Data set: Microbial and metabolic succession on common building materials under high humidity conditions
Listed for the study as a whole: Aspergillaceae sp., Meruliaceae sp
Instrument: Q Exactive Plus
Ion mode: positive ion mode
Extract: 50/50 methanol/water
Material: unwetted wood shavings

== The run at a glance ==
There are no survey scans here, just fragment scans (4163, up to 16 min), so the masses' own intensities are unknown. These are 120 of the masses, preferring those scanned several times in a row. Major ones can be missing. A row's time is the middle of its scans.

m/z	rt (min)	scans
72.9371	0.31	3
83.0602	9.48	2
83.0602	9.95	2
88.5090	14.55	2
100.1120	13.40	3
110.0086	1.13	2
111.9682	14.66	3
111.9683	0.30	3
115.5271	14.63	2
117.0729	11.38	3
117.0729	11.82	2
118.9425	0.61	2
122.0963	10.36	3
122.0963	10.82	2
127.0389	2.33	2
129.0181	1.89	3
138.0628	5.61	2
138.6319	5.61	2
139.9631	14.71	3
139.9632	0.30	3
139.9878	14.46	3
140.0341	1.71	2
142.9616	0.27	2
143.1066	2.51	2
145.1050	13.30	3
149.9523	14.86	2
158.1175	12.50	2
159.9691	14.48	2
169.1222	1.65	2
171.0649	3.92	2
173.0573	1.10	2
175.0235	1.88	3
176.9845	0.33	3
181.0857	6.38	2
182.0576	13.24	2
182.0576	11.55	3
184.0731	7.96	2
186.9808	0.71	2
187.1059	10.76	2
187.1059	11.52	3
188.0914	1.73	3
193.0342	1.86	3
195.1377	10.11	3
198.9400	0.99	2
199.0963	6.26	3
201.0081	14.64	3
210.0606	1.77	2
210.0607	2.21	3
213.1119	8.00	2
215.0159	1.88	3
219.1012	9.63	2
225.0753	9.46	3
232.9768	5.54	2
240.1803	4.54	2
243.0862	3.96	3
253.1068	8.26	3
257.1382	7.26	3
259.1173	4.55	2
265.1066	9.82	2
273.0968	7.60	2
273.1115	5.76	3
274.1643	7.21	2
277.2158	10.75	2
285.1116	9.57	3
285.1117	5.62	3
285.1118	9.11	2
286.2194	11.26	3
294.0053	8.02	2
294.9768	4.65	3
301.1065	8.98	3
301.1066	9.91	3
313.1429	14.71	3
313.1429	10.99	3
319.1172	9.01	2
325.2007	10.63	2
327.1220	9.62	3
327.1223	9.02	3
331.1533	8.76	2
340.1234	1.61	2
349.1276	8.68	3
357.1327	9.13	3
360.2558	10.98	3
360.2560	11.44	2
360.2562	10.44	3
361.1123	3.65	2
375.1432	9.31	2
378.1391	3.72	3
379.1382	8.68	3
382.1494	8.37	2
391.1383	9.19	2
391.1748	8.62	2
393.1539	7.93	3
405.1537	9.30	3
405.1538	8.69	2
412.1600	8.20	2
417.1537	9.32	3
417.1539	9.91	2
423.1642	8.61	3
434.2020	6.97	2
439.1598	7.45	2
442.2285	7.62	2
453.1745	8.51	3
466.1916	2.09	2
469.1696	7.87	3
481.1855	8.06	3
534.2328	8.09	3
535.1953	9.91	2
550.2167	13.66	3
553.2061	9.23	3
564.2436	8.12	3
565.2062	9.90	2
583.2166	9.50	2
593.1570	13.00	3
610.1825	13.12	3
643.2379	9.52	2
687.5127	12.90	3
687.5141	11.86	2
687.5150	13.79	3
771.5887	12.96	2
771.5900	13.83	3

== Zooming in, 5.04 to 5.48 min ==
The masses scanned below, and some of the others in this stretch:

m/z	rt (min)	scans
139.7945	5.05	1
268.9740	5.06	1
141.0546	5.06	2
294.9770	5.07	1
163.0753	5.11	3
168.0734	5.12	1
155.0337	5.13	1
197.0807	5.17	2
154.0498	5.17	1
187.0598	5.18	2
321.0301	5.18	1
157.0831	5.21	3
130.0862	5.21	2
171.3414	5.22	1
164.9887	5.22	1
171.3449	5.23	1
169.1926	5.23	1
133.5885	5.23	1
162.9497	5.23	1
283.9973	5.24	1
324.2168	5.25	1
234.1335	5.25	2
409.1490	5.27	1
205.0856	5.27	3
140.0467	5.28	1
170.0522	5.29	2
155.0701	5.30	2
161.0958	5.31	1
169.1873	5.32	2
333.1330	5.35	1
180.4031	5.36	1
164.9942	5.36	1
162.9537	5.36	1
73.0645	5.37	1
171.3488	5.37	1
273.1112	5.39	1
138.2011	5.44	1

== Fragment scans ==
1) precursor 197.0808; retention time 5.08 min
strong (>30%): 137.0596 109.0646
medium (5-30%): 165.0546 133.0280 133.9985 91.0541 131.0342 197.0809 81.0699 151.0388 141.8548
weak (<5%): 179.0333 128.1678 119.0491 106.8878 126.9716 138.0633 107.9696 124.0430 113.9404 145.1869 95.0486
Composition C10H13O4+; not identified further. Confidence 1.00.
Peak formulas, by exact mass: 197.0809 = precursor; 165.0546 = C9H9O3+; 151.0388 = C8H7O3+; 137.0596 = C8H9O2+; 133.0280 = C8H5O2+; 131.0342 = C5H7O4+; 109.0646 = C7H9O+; 91.0541 = C7H7+; 81.0699 = C6H9+

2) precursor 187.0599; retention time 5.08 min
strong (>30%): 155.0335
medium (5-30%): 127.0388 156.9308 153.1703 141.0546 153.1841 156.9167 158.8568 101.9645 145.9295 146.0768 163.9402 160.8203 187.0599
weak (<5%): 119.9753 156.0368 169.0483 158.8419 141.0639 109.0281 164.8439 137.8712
C8H11O5+; most likely C8H10O5 as [M+H]+. No structure assigned. Confidence 0.92.
Ranked candidates for C8H10O5 [M+H]+: methyl 2-(3-methoxy-5-oxo-2H-furan-2-yl)acetate, COC(=O)CC1OC(=O)C=C1OC, p=0.32; methyl 5-hydroxy-4,5-dimethyl-2-oxofuran-3-carboxylate, COC(=O)C1=C(C)C(C)(O)OC1=O, p=0.04; not listed, p=0.64
Peak formulas, by exact mass: 187.0599 = precursor; 169.0483 = C8H9O4+; 155.0335 = C7H7O4+; 141.0546 = C7H9O3+; 127.0388 = C6H7O3+

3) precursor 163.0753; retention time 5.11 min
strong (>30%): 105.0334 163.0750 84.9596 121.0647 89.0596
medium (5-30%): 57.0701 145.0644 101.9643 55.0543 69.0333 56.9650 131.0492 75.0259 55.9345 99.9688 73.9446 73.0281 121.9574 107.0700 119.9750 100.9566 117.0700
Composition C10H11O2+; not identified further. May be an in-source fragment. Confidence 1.00.
Peak formulas, by exact mass: 163.0750 = precursor; 145.0644 = C10H9O+; 131.0492 = C9H7O+; 121.0647 = C8H9O+; 117.0700 = C9H9+; 105.0334 = C7H5O+; 73.0281 = C3H5O2+; 69.0333 = C4H5O+; 55.0543 = C4H7+

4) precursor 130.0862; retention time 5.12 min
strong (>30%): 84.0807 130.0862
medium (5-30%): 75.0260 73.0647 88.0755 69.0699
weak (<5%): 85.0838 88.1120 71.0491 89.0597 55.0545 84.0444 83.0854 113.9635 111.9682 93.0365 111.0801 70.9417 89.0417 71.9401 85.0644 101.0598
C6H12NO2+; most likely C6H11NO2 as [M+H]+. No structure assigned. Confidence 0.98.
Peak formulas, by exact mass: 130.0862 = precursor; 89.0597 = C4H9O2+; 88.0755 = C4H10NO+; 84.0807 = C5H10N+; 84.0444 = C4H6NO+; 73.0647 = C4H9O+; 71.0491 = C4H7O+; 69.0699 = C5H9+; 55.0545 = C4H7+

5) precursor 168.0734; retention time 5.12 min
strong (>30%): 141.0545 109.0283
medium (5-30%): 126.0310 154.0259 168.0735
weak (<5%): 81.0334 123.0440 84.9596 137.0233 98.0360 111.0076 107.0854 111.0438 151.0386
Best ion formula, uncertain: C9H11O3+. The selected precursor is its M+1 isotope peak. Confidence 0.68.

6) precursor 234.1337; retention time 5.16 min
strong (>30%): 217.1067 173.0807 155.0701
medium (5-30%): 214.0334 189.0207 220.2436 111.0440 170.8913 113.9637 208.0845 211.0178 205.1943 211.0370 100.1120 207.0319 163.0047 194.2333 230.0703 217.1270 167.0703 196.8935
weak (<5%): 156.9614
Composition C10H20NO5+; not identified further. Confidence 1.00.
Peak formulas, by exact mass: 217.1067 = C10H17O5+; 173.0807 = C8H13O4+; 167.0703 = C9H11O3+; 155.0701 = C8H11O3+; 111.0440 = C6H7O2+; 100.1120 = C6H14N+

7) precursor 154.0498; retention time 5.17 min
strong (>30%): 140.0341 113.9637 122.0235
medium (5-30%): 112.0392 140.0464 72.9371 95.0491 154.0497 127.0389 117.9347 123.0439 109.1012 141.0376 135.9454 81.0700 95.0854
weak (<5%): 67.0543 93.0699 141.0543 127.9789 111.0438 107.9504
C7H8NO3+; most likely C7H7NO3 as [M+H]+. No structure assigned. Confidence 0.98.
Peak formulas, by exact mass: 154.0497 = precursor; 140.0341 = C6H6NO3+; 127.0389 = C6H7O3+; 122.0235 = C6H4NO2+; 112.0392 = C5H6NO2+; 111.0438 = C6H7O2+; 95.0491 = C6H7O+; 67.0543 = C5H7+

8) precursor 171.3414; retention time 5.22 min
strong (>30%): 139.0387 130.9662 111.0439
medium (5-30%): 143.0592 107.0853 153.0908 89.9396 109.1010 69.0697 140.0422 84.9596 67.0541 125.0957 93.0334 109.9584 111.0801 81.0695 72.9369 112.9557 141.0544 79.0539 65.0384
No formula scored well. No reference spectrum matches.

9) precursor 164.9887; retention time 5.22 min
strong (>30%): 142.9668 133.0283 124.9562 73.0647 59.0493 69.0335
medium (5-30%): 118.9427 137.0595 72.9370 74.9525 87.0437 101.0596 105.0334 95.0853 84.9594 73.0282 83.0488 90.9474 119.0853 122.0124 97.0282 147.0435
No formula scored well. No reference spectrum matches.

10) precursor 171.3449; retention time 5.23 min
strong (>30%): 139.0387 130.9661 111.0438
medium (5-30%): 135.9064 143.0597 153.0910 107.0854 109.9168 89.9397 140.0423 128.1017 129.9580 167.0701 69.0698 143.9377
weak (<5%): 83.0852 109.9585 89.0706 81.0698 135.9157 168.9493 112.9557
No formula scored well. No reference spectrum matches.

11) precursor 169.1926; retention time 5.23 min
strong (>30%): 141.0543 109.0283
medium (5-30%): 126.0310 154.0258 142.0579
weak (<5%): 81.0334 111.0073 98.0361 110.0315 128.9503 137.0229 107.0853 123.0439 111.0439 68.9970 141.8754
No formula scored well. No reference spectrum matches.

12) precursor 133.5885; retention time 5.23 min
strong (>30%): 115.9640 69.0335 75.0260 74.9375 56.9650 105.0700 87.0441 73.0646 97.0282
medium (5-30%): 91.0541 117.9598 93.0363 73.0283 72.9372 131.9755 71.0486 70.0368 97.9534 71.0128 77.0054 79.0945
No formula scored well. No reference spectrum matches.

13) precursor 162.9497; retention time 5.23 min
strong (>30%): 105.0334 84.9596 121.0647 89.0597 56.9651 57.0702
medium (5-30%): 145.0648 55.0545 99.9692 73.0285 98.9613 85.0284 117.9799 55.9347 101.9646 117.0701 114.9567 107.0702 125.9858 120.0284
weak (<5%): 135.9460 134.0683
No formula scored well. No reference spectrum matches.

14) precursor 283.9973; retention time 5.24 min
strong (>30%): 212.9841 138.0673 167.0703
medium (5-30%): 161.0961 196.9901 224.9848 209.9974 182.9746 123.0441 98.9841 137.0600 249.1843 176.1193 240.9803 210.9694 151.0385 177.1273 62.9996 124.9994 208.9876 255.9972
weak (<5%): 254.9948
Neutral losses: C2H2O3 to 209.9974. No formula scored well. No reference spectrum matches.

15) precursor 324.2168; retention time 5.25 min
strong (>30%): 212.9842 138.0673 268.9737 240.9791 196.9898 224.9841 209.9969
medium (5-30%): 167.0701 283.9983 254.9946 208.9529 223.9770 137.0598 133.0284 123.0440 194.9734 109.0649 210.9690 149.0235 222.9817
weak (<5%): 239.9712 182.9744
Best ion formula, uncertain: C18H30NO4+. Some main peaks are unassigned, so the spectrum may be mixed.

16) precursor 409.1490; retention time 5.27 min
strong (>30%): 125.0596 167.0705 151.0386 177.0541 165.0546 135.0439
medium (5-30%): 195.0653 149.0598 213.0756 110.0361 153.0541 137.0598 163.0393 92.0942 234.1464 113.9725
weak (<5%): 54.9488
C20H25O9+; most likely C20H24O9 as [M+H]+. No structure assigned. Confidence 0.87.
Ranked candidates for C20H24O9 [M+H]+: COc1cc(C(=O)C(CO)Oc2ccc(C(O)C(O)CO)cc2OC)ccc1O (in silico), p=0.08; COc1cc(C(O)C(CO)Oc2c(OC)cc(C(=O)CO)cc2OC)ccc1O, p=0.03; not listed, p=0.89
Peak formulas, by exact mass: 213.0756 = C10H13O5+; 195.0653 = C10H11O4+; 177.0541 = C10H9O3+; 167.0705 = C9H11O3+; 165.0546 = C9H9O3+; 163.0393 = C9H7O3+; 153.0541 = C8H9O3+; 151.0386 = C8H7O3+; 149.0598 = C9H9O2+; 137.0598 = C8H9O2+; 135.0439 = C8H7O2+; 125.0596 = C7H9O2+; 110.0361 = C6H6O2+•

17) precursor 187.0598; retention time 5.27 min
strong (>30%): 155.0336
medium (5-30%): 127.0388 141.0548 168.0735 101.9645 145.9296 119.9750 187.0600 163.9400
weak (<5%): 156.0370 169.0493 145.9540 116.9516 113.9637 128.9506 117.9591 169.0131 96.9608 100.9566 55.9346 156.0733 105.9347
C8H11O5+; most likely C8H10O5 as [M+H]+. No structure assigned. Confidence 0.98.
Ranked candidates for C8H10O5 [M+H]+: methyl 2-(3-methoxy-5-oxo-2H-furan-2-yl)acetate, COC(=O)CC1OC(=O)C=C1OC, p=0.32; methyl 5-hydroxy-4,5-dimethyl-2-oxofuran-3-carboxylate, COC(=O)C1=C(C)C(C)(O)OC1=O, p=0.04; not listed, p=0.64
Peak formulas, by exact mass: 187.0600 = precursor; 169.0493 = C8H9O4+; 155.0336 = C7H7O4+; 141.0548 = C7H9O3+; 127.0388 = C6H7O3+

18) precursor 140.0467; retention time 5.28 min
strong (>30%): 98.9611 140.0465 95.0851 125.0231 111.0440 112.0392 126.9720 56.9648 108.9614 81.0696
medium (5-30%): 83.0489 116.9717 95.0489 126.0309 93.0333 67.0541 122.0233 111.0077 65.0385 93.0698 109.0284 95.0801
Small ions: 125.0231 C6H5O3+, 112.0392 C5H6NO2+, 111.0440 C6H7O2+, 111.0077 C5H3O3+, 109.0284 C6H5O2+, 95.0489 C6H7O+, 93.0333 C6H5O+, 83.0489 C5H7O+, 67.0541 C5H7+, 65.0385 C5H5+. No formula scored well. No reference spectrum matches.

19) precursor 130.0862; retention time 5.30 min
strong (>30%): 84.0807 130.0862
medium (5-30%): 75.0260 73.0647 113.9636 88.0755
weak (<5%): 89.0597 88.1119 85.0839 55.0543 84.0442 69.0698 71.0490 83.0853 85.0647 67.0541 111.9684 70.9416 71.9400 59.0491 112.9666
C6H12NO2+; most likely C6H11NO2 as [M+H]+. No structure assigned. Confidence 0.98.
Peak formulas, by exact mass: 130.0862 = precursor; 89.0597 = C4H9O2+; 88.0755 = C4H10NO+; 84.0807 = C5H10N+; 73.0647 = C4H9O+

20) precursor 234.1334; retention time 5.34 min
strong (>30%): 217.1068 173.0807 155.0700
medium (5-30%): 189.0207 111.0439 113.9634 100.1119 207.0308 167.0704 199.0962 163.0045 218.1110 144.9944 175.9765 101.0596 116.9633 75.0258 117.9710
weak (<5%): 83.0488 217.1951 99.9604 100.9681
Composition C10H20NO5+; not identified further. Confidence 1.00.
Peak formulas, by exact mass: 217.1068 = C10H17O5+; 199.0962 = C10H15O4+; 173.0807 = C8H13O4+; 167.0704 = C9H11O3+; 155.0700 = C8H11O3+; 111.0439 = C6H7O2+; 101.0596 = C5H9O2+; 83.0488 = C5H7O+

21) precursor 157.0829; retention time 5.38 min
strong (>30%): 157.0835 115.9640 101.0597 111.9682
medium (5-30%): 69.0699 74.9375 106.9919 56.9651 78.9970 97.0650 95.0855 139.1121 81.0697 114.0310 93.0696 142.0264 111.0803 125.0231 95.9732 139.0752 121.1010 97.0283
Best ion formula, uncertain: C6H14NaO3+. The call may need more than this one scan. Some main peaks are unassigned, so the spectrum may be mixed.

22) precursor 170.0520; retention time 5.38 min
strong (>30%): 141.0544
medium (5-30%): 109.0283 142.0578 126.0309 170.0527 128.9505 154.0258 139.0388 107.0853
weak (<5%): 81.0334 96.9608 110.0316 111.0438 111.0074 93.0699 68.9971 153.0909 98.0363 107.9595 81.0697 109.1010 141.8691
C8H9O4+; most likely C8H8O4 as [M+H]+. No structure assigned. The selected precursor is its M+1 isotope peak. Confidence 0.92.

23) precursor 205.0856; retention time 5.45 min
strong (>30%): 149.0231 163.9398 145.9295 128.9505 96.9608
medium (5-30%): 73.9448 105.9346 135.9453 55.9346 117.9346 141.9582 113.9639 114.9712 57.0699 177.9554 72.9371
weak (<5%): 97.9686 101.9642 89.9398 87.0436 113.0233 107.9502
[M+H-H2O]+ of C12H14O4; a weak lead is Monobutyl phthalate, CCCCOC(=O)c1ccccc1C(=O)O or something close to it. Some main peaks are unassigned, so the spectrum may be mixed.

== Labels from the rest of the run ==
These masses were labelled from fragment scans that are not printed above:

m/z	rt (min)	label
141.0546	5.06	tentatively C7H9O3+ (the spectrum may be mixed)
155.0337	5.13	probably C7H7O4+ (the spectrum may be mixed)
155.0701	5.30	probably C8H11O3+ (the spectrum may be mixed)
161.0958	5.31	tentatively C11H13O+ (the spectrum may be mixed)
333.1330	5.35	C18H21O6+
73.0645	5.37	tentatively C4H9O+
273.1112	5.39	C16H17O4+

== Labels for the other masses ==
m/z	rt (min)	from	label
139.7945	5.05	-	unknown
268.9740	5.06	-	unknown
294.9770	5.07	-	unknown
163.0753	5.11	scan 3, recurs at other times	C10H11O2+ (perhaps background, or a peak's tail)
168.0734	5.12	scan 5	perhaps an isotope peak of C9H11O3+
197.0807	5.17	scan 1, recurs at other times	C10H13O4+ (perhaps background, or a peak's tail)
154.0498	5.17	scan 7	probably C7H7NO3 [M+H]+
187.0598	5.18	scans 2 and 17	probably C8H10O5 [M+H]+
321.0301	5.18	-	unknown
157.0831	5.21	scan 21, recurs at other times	tentatively C6H14NaO3+ (the spectrum may be mixed) (perhaps background, or a peak's tail)
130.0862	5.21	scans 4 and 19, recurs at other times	probably C6H11NO2 [M+H]+ (perhaps background, or a peak's tail)
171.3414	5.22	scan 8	unknown
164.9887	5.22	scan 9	unknown
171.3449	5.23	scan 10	unknown
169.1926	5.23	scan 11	unknown
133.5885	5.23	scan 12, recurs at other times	unknown (perhaps background, or a peak's tail)
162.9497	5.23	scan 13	unknown
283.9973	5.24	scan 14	unknown
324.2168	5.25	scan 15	tentatively C18H30NO4+ (the spectrum may be mixed)
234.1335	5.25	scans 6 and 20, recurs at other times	C10H20NO5+ (perhaps background, or a peak's tail)
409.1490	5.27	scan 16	probably C20H24O9 [M+H]+
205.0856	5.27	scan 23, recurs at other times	tentatively Monobutyl phthalate or an isomer, C12H14O4 [M+H-H2O]+ (the spectrum may be mixed), usually a lab contaminant (perhaps background, or a peak's tail)
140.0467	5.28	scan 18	unknown
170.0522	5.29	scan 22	perhaps an isotope peak of C8H9O4+
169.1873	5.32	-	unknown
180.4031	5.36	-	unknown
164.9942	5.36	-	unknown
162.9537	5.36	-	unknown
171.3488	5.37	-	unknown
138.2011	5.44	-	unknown